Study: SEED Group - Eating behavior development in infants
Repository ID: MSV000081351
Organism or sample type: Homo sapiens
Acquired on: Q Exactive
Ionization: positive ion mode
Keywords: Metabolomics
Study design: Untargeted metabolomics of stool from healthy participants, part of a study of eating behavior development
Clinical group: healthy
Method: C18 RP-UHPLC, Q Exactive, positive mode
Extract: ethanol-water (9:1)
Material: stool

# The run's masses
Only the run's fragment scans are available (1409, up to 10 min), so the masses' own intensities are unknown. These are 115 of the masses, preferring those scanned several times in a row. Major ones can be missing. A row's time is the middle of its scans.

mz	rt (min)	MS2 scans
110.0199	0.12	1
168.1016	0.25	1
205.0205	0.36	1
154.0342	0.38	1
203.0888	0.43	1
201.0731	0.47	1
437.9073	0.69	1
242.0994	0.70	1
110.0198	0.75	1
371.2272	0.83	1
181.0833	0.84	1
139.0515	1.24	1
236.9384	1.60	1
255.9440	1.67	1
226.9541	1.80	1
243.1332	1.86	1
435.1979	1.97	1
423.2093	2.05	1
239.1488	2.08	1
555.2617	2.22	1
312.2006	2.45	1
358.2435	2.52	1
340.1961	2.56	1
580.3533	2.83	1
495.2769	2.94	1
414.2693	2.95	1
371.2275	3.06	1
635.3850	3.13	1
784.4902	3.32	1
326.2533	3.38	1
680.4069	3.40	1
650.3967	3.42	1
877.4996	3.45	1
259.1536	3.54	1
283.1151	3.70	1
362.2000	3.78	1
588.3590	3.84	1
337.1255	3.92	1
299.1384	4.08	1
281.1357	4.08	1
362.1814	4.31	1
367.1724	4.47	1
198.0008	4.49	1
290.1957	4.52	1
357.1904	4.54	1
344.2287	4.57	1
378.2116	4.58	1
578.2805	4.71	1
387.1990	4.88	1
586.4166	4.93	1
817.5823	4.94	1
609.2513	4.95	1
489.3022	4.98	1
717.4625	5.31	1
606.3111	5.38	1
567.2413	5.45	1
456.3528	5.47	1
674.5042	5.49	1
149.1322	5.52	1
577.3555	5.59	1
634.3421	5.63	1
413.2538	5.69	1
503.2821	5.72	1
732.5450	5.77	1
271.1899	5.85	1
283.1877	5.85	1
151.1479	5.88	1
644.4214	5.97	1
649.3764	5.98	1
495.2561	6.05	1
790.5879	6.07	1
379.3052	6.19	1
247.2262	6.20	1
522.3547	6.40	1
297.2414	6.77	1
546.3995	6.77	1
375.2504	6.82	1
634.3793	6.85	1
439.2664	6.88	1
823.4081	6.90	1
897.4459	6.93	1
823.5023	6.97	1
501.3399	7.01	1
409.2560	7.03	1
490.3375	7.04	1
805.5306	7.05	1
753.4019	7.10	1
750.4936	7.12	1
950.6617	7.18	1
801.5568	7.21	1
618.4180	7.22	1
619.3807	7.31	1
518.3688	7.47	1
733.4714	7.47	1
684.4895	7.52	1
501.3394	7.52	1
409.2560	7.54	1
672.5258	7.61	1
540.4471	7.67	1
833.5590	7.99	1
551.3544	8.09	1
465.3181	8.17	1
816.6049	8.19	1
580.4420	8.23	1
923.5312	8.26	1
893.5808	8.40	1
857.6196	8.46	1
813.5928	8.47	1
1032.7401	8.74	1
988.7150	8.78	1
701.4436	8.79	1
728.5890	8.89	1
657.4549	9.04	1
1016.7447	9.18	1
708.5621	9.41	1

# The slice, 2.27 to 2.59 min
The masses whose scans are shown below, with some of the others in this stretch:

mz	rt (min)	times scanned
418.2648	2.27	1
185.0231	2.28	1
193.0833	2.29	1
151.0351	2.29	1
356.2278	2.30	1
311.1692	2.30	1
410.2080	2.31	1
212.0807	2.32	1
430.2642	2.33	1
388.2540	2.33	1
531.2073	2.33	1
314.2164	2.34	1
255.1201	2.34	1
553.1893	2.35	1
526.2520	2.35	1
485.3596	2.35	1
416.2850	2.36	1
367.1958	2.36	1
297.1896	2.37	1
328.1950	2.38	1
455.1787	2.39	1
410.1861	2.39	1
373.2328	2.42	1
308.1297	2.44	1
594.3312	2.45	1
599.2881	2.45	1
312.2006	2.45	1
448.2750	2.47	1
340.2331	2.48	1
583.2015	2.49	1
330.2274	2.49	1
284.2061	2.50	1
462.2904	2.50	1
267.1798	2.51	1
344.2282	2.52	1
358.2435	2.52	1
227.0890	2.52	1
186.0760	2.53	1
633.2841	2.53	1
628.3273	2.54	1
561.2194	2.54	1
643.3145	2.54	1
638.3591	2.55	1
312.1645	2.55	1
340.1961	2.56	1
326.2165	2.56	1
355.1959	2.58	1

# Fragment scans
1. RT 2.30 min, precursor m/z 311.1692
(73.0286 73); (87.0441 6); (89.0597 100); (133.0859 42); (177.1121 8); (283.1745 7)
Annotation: Likely O=COCCOCCOCCOCCOCCOCCO (C13H26O8, [M+H]+). Estimated probability 0.71. Likely class: Carboxylic acids and derivatives.
Peak formulas, by exact mass:
283.1745 C12H27O7+ (loss of CO)
89.0597 C4H9O2+
87.0441 C4H7O2+
73.0286 C3H5O2+
Ranked candidates for C13H26O8 [M+H]+:
0.71 O=COCCOCCOCCOCCOCCOCCO
0.03 O=C(O)CCOCCOCCOCCOCCOCCO
0.26 none of these

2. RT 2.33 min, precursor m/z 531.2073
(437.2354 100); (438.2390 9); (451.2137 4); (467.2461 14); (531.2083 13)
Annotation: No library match. Ranked ion formulas (unconfirmed): C27H36N2O5PS+ 0.20.

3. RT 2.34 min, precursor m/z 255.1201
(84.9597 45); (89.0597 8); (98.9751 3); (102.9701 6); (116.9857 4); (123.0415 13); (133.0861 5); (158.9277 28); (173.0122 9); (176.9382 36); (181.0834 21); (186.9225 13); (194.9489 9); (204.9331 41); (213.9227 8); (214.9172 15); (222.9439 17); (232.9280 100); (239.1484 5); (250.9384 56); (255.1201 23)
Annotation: Reads as inorganic or metal-containing ion. Estimated probability 0.80.

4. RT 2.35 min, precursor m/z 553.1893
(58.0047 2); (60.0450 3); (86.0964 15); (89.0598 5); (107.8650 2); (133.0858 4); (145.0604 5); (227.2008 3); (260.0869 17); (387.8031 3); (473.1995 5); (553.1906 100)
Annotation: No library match. Formula: undetermined. Low-mass fragments fit 145.0604 C5H9N2O3+, 89.0598 C4H9O2+, 86.0964 C5H12N+, 60.0450 C2H6NO+. Possible markers: 89.0598 (polyethylene glycol unit), 86.0964 (leucine or isoleucine immonium).

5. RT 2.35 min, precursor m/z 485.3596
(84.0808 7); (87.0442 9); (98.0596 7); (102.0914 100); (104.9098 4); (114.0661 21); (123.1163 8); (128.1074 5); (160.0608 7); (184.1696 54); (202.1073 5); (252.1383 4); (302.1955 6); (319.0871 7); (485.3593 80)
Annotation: [M+H]+ of C26H48N2O6; best candidate, uncertain: CC1(C)CC(OC(=O)CCC(=O)OC2CC(C)(C)N(CCO)C(C)(C)C2)CC(C)(C)N1CCO. Estimated probability 0.63.
Peak formulas, by exact mass:
485.3593 C26H49N2O6+ (precursor)
302.1955 C15H28NO5+ (loss of C11H21NO)
252.1383 C17H18NO+
202.1073 C9H16NO4+
184.1696 C11H22NO+
160.0608 C6H10NO4+
128.1074 C7H14NO+
123.1163 C9H15+
102.0914 C5H12NO+
98.0596 C5H8NO+
87.0442 C4H7O2+
84.0808 C5H10N+
Ranked candidates for C26H48N2O6 [M+H]+:
0.63 CC1(C)CC(OC(=O)CCC(=O)OC2CC(C)(C)N(CCO)C(C)(C)C2)CC(C)(C)N1CCO
0.05 CCON1C(C)(C)CC(OC(=O)CCC(=O)OC2CC(C)(C)N(OCC)C(C)(C)C2)CC1(C)C
0.32 none of these

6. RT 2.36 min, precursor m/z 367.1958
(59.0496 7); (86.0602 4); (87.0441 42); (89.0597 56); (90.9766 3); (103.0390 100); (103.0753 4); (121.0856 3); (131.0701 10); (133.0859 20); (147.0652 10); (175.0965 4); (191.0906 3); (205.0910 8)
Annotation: C16H31O9+; most likely C16H30O9 as [M+H]+. No structure assigned. Estimated probability 0.93.
Peak formulas, by exact mass:
147.0652 C6H11O4+
131.0701 C6H11O3+
103.0753 C5H11O2+
103.0390 C4H7O3+
89.0597 C4H9O2+
87.0441 C4H7O2+
59.0496 C3H7O+
Ranked candidates for C16H30O9 [M+H]+:
0.17 O=C1COCCOCCOCCOCCOCCOCCOCCO1 (in silico)
0.83 none of these

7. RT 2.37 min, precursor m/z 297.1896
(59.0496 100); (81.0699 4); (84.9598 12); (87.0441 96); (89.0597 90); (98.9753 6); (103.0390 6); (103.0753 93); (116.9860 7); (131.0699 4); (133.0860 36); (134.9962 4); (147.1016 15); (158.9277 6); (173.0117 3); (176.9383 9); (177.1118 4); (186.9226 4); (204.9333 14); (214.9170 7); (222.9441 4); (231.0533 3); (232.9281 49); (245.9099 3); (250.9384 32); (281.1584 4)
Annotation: Likely hexaethylene glycol monomethyl ether, COCCOCCOCCOCCOCCOCCO (C13H28O7, [M+H]+). Estimated probability 0.72.
Peak formulas, by exact mass:
147.1016 C7H15O3+ (loss of C6H14O4)
103.0753 C5H11O2+ (loss of C8H18O5)
103.0390 C4H7O3+
89.0597 C4H9O2+
87.0441 C4H7O2+
81.0699 C6H9+
59.0496 C3H7O+
Ranked candidates for C13H28O7 [M+H]+:
0.72 hexaethylene glycol monomethyl ether, COCCOCCOCCOCCOCCOCCO
0.28 none of these

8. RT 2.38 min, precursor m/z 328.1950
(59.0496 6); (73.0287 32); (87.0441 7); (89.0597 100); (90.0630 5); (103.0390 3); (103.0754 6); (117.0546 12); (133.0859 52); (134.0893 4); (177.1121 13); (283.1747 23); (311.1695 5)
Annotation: Elutes with scan 1, and together they fit one molecule, C13H26O8, as [M+H]+ there and [M+NH4]+ here. Likely O=COCCOCCOCCOCCOCCOCCO (C13H26O8, [M+NH4]+). Estimated probability 0.75. Likely class: Carboxylic acids and derivatives.
Peak formulas, by exact mass:
311.1695 C13H27O8+ (loss of NH3)
283.1747 C12H27O7+ (loss of CH3NO)
117.0546 C5H9O3+
103.0754 C5H11O2+
89.0597 C4H9O2+
87.0441 C4H7O2+
73.0287 C3H5O2+
59.0496 C3H7O+
Ranked candidates for C13H26O8 [M+NH4]+:
0.75 O=COCCOCCOCCOCCOCCOCCO
0.25 none of these

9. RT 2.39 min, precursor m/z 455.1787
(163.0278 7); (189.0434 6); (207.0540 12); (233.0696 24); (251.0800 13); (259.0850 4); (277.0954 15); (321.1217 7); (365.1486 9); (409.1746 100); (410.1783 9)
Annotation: Reads as metal adduct ion. Estimated probability 0.56.

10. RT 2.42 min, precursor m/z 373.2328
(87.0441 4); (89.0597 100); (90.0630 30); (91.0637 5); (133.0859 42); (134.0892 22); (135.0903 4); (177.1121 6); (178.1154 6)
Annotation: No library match. Formula: undetermined. Low-mass fragments fit 89.0597 C4H9O2+. Possible markers: 89.0597 (polyethylene glycol unit).

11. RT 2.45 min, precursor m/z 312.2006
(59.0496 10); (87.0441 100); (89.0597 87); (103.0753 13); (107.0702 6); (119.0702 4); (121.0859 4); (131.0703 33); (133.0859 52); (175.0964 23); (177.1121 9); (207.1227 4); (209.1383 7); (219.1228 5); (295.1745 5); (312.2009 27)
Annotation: C13H30NO7+; most likely C13H26O7 as [M+NH4]+. No structure assigned. Estimated probability 0.80.
Peak formulas, by exact mass:
312.2009 C13H30NO7+ (precursor)
295.1745 C13H27O7+ (loss of NH3)
219.1228 C10H19O5+
209.1383 C9H21O5+ (loss of C4H9NO2)
207.1227 C9H19O5+ (loss of C4H11NO2)
131.0703 C6H11O3+
107.0702 C4H11O3+
103.0753 C5H11O2+
89.0597 C4H9O2+
87.0441 C4H7O2+
59.0496 C3H7O+
Ranked candidates for C13H26O7 [M+NH4]+:
0.29 COCCOCCOCCOCCOCCC(=O)OC
0.04 OCCOCCOCCOCCOCCOCC1CO1
0.04 COCCOCCOCCOCCOCCOCC=O
0.63 none of these

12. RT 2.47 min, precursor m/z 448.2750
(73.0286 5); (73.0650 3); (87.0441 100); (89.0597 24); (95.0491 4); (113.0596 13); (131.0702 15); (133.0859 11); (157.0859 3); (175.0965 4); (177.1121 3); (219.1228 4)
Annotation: Ion formula probably C18H42NO11+. Estimated probability 0.66.
Peak formulas, by exact mass:
219.1228 C10H19O5+
175.0965 C8H15O4+
131.0702 C6H11O3+
113.0596 C6H9O2+
95.0491 C6H7O+
89.0597 C4H9O2+
87.0441 C4H7O2+
73.0286 C3H5O2+

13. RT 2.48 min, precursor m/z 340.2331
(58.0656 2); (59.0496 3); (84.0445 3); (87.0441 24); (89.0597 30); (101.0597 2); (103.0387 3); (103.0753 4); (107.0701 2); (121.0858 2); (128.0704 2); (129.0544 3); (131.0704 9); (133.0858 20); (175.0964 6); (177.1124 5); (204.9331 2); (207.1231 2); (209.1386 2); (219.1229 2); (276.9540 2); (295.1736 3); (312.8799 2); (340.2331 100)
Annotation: Ion formula probably C15H34NO7+. This ion alone may not settle the call. Estimated probability 0.88.
Peak formulas, by exact mass:
340.2331 C15H34NO7+ (precursor)
209.1386 C9H21O5+ (loss of C6H13NO2)
207.1231 C9H19O5+ (loss of C6H15NO2)
175.0964 C8H15O4+
131.0704 C6H11O3+
129.0544 C6H9O3+
128.0704 C6H10NO2+
121.0858 C5H13O3+
107.0701 C4H11O3+
103.0753 C5H11O2+
103.0387 C4H7O3+
101.0597 C5H9O2+
89.0597 C4H9O2+
87.0441 C4H7O2+
84.0445 C4H6NO+
59.0496 C3H7O+
58.0656 C3H8N+

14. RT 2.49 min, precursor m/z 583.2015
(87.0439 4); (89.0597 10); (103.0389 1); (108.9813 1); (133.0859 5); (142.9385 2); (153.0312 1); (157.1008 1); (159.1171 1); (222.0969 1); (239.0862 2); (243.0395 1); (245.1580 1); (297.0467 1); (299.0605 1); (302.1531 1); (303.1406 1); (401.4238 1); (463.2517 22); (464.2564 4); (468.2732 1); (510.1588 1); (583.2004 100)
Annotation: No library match. Formula: undetermined. Low-mass fragments fit 159.1171 C12H15+, 157.1008 C12H13+, 103.0389 C4H7O3+, 89.0597 C4H9O2+, 87.0439 C4H7O2+. Possible markers: 89.0597 (polyethylene glycol unit).

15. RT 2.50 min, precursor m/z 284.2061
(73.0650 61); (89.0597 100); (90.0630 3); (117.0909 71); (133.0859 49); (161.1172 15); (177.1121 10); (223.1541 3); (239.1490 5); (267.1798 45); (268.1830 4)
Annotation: [M+NH4]+ of C12H26O6; best candidate, uncertain: 3,6,9,12,15-Pentaoxaheptadecan-1-ol, CCOCCOCCOCCOCCOCCO. Estimated probability 0.62. Likely class: Organooxygen compounds.
Peak formulas, by exact mass:
267.1798 C12H27O6+ (loss of NH3)
239.1490 C10H23O6+ (loss of C2H7N)
117.0909 C6H13O2+
89.0597 C4H9O2+
73.0650 C4H9O+
Ranked candidates for C12H26O6 [M+NH4]+:
0.62 3,6,9,12,15-Pentaoxaheptadecan-1-ol, CCOCCOCCOCCOCCOCCO
0.38 none of these

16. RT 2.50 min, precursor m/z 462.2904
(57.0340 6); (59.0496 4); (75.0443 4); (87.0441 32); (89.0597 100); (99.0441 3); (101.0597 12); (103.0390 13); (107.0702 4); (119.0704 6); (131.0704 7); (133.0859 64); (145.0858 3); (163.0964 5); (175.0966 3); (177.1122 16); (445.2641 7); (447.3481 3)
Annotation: C19H44NO11+; most likely C19H40O11 as [M+NH4]+. No structure assigned. Estimated probability 0.98.
Peak formulas, by exact mass:
445.2641 C19H41O11+ (loss of NH3)
163.0964 C7H15O4+
131.0704 C6H11O3+
119.0704 C5H11O3+
103.0390 C4H7O3+
101.0597 C5H9O2+
89.0597 C4H9O2+
87.0441 C4H7O2+
75.0443 C3H7O2+
57.0340 C3H5O+
Ranked candidates for C19H40O11 [M+NH4]+:
0.08 OCCOCCOCCOCCOCCOCCOCCOCCOCC(O)CO (in silico)
0.03 OCCOCCOCCOCCOCCOCCOCCOCCOCCOCO
0.89 none of these

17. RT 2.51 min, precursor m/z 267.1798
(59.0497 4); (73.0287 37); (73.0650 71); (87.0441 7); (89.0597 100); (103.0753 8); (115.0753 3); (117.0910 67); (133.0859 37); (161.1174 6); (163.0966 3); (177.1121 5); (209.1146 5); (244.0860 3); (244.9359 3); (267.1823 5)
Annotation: Elutes with scan 15, and the two masses fit one molecule, C12H26O6, as [M+NH4]+ there and [M+H]+ here. The ion is then C12H27O6+.
Peak formulas, by exact mass:
267.1823 C12H27O6+ (precursor)
161.1174 C8H17O3+ (loss of C4H10O3)
117.0910 C6H13O2+ (loss of C6H14O4)
103.0753 C5H11O2+ (loss of C7H16O4)
89.0597 C4H9O2+ (loss of C8H18O4)
87.0441 C4H7O2+
73.0650 C4H9O+ (loss of C8H18O5)
73.0287 C3H5O2+

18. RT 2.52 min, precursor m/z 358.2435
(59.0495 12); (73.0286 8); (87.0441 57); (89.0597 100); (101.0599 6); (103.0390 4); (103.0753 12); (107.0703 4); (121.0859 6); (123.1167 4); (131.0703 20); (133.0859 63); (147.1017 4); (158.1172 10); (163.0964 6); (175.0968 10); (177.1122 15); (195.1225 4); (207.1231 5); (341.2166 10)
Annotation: Ion formula probably C15H36NO8+. Estimated probability 0.65.
Peak formulas, by exact mass:
341.2166 C15H33O8+ (loss of NH3)
195.1225 C8H19O5+ (loss of C7H17NO3)
175.0968 C8H15O4+
163.0964 C7H15O4+
158.1172 C8H16NO2+
131.0703 C6H11O3+
123.1167 C9H15+
121.0859 C5H13O3+
103.0753 C5H11O2+
103.0390 C4H7O3+
101.0599 C5H9O2+
89.0597 C4H9O2+
87.0441 C4H7O2+
73.0286 C3H5O2+
59.0495 C3H7O+
Ranked candidates for C15H32O8 [M+NH4]+:
0.14 COCCOCCOCCOCCOCCOCCOCCO
0.11 OCCCOCCOCCOCCOCCOCCOCCO
0.75 none of these

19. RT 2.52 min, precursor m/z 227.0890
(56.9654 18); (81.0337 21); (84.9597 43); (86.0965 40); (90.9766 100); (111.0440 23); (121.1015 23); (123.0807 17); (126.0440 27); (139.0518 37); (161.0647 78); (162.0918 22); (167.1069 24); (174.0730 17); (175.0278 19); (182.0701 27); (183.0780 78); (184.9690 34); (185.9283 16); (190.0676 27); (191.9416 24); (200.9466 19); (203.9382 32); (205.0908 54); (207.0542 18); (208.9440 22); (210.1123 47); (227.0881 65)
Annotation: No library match. Formula: undetermined.

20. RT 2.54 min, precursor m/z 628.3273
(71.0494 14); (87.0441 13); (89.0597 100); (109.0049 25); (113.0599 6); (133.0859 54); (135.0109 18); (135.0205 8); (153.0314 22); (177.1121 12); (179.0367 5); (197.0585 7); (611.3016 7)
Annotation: Ion formula probably C27H46N7O10+. This scan alone may not settle the call. Estimated probability 0.65.
Peak formulas, by exact mass:
611.3016 C27H43N6O10+ (loss of NH3)
113.0599 C6H9O2+
89.0597 C4H9O2+
87.0441 C4H7O2+
71.0494 C4H7O+

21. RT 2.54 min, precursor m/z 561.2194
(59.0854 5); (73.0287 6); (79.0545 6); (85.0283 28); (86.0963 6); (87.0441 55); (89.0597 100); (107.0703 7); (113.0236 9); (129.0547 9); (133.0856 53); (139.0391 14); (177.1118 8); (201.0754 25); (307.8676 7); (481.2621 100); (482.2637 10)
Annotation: Ion formula probably C20H42NaO14S+. This ion alone may not settle the call. Estimated probability 0.70.
Peak formulas, by exact mass:
481.2621 C20H42NaO11+ (loss of SO3)
201.0754 C9H13O5+
139.0391 C7H7O3+
129.0547 C6H9O3+
113.0236 C5H5O3+
107.0703 C4H11O3+
89.0597 C4H9O2+
87.0441 C4H7O2+
85.0283 C4H5O2+
79.0545 C6H7+
73.0287 C3H5O2+
59.0854 C4H11+

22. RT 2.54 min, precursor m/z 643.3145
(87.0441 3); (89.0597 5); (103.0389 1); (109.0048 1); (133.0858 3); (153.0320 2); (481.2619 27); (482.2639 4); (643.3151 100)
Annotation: Ion formula probably C26H52NaO16+. This scan alone may not settle the call. Estimated probability 0.69.
Peak formulas, by exact mass:
643.3151 C26H52NaO16+ (precursor)
481.2619 C20H42NaO11+ (loss of C6H10O5)
89.0597 C4H9O2+
87.0441 C4H7O2+

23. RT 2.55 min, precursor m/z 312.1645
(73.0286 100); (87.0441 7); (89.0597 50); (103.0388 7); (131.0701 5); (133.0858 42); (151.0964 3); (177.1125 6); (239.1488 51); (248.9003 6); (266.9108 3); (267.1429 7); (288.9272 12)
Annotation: C12H26NO8+; most likely C12H22O8 as [M+NH4]+. No structure assigned. Estimated probability 0.73. Likely class: Carboxylic acids and derivatives.
Peak formulas, by exact mass:
267.1429 C11H23O7+ (loss of CH3NO)
239.1488 C10H23O6+ (loss of C2H3NO2)
131.0701 C6H11O3+ (loss of C6H15NO5)
103.0388 C4H7O3+
89.0597 C4H9O2+
87.0441 C4H7O2+
73.0286 C3H5O2+
Ranked candidates for C12H22O8 [M+NH4]+:
0.18 O=COCCOCCOCCOCCOCCOC=O (in silico)
0.82 none of these

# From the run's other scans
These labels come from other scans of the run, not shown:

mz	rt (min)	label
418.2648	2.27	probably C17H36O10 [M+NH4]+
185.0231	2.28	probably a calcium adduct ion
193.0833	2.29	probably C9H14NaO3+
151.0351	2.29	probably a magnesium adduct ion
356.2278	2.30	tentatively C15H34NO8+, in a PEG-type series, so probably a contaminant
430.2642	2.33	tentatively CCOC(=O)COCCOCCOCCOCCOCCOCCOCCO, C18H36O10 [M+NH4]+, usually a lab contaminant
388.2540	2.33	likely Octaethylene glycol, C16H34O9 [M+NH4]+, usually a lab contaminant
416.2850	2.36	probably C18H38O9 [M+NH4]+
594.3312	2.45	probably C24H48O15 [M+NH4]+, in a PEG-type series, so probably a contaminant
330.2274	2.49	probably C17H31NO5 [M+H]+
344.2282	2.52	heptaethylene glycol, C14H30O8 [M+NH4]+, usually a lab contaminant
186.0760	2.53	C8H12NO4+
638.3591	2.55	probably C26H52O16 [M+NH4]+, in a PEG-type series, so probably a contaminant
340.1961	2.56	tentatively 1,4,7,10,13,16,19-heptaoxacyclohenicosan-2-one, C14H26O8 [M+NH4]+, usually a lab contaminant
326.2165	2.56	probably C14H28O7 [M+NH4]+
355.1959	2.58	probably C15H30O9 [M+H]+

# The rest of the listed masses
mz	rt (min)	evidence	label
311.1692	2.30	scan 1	likely O=COCCOCCOCCOCCOCCOCCO, C13H26O8 [M+H]+, usually a lab contaminant
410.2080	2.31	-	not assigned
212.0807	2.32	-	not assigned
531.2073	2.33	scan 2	not assigned
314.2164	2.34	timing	probably [M+NH4]+ of the molecule that gives 297.1896 (likely hexaethylene glycol monomethyl ether), usually a lab contaminant
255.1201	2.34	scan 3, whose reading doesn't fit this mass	not assigned
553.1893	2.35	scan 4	not assigned
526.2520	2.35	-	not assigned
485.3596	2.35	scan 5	tentatively CC1(C)CC(OC(=O)CCC(=O)OC2CC(C)(C)N(CCO)C(C)(C)C2)CC(C)(C)N1CCO, C26H48N2O6 [M+H]+, usually a lab contaminant
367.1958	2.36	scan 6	probably C16H30O9 [M+H]+
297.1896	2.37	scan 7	likely hexaethylene glycol monomethyl ether, C13H28O7 [M+H]+, usually a lab contaminant
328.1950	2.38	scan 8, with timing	probably [M+NH4]+ of the molecule that gives 311.1692 (likely O=COCCOCCOCCOCCOCCOCCO), usually a lab contaminant
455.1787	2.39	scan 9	probably a metal adduct ion
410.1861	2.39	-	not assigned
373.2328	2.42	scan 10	not assigned
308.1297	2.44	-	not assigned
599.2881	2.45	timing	probably [M+Na]+ of the molecule that gives 594.3312 (C24H48O15), in a PEG-type series, so probably a contaminant
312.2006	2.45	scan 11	probably C13H26O7 [M+NH4]+, in a PEG-type series, so probably a contaminant
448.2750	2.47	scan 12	tentatively C18H42NO11+
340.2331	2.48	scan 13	tentatively C15H34NO7+
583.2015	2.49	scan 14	not assigned
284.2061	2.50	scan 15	tentatively 3,6,9,12,15-Pentaoxaheptadecan-1-ol, C12H26O6 [M+NH4]+, usually a lab contaminant
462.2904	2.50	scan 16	probably C19H40O11 [M+NH4]+
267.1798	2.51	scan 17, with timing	probably [M+H]+ of the molecule that gives 284.2061 (tentatively 3,6,9,12,15-Pentaoxaheptadecan-1-ol), usually a lab contaminant
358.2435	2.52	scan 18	tentatively C15H36NO8+
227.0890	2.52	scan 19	not assigned
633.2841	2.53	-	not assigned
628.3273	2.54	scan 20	tentatively C27H46N7O10+
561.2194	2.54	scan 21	tentatively C20H42NaO14S+
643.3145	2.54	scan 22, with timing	probably [M+Na]+ of the molecule that gives 638.3591 (C26H52O16), in a PEG-type series, so probably a contaminant
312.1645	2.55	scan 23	probably C12H22O8 [M+NH4]+

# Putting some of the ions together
- At 2.30 min, 2 masses probably come from one molecule, likely O=COCCOCCOCCOCCOCCOCCO (C13H26O8), usually a lab contaminant: 311.1692 [M+H]+ and 328.1950 [M+NH4]+.
- At 2.37 min, 2 masses probably come from one molecule, likely hexaethylene glycol monomethyl ether (C13H28O7), usually a lab contaminant: 297.1896 [M+H]+ and 314.2164 [M+NH4]+.
- At 2.45 min, 2 masses probably come from one molecule, C24H48O15, in a PEG-type series, so probably a contaminant: 594.3312 [M+NH4]+ and 599.2881 [M+Na]+.
- At 2.50 min, 2 masses probably come from one molecule, tentatively 3,6,9,12,15-Pentaoxaheptadecan-1-ol (C12H26O6), usually a lab contaminant: 284.2061 [M+NH4]+ and 267.1798 [M+H]+.
- At 2.55 min, 2 masses probably come from one molecule, C26H52O16, in a PEG-type series, so probably a contaminant: 638.3591 [M+NH4]+ and 643.3145 [M+Na]+.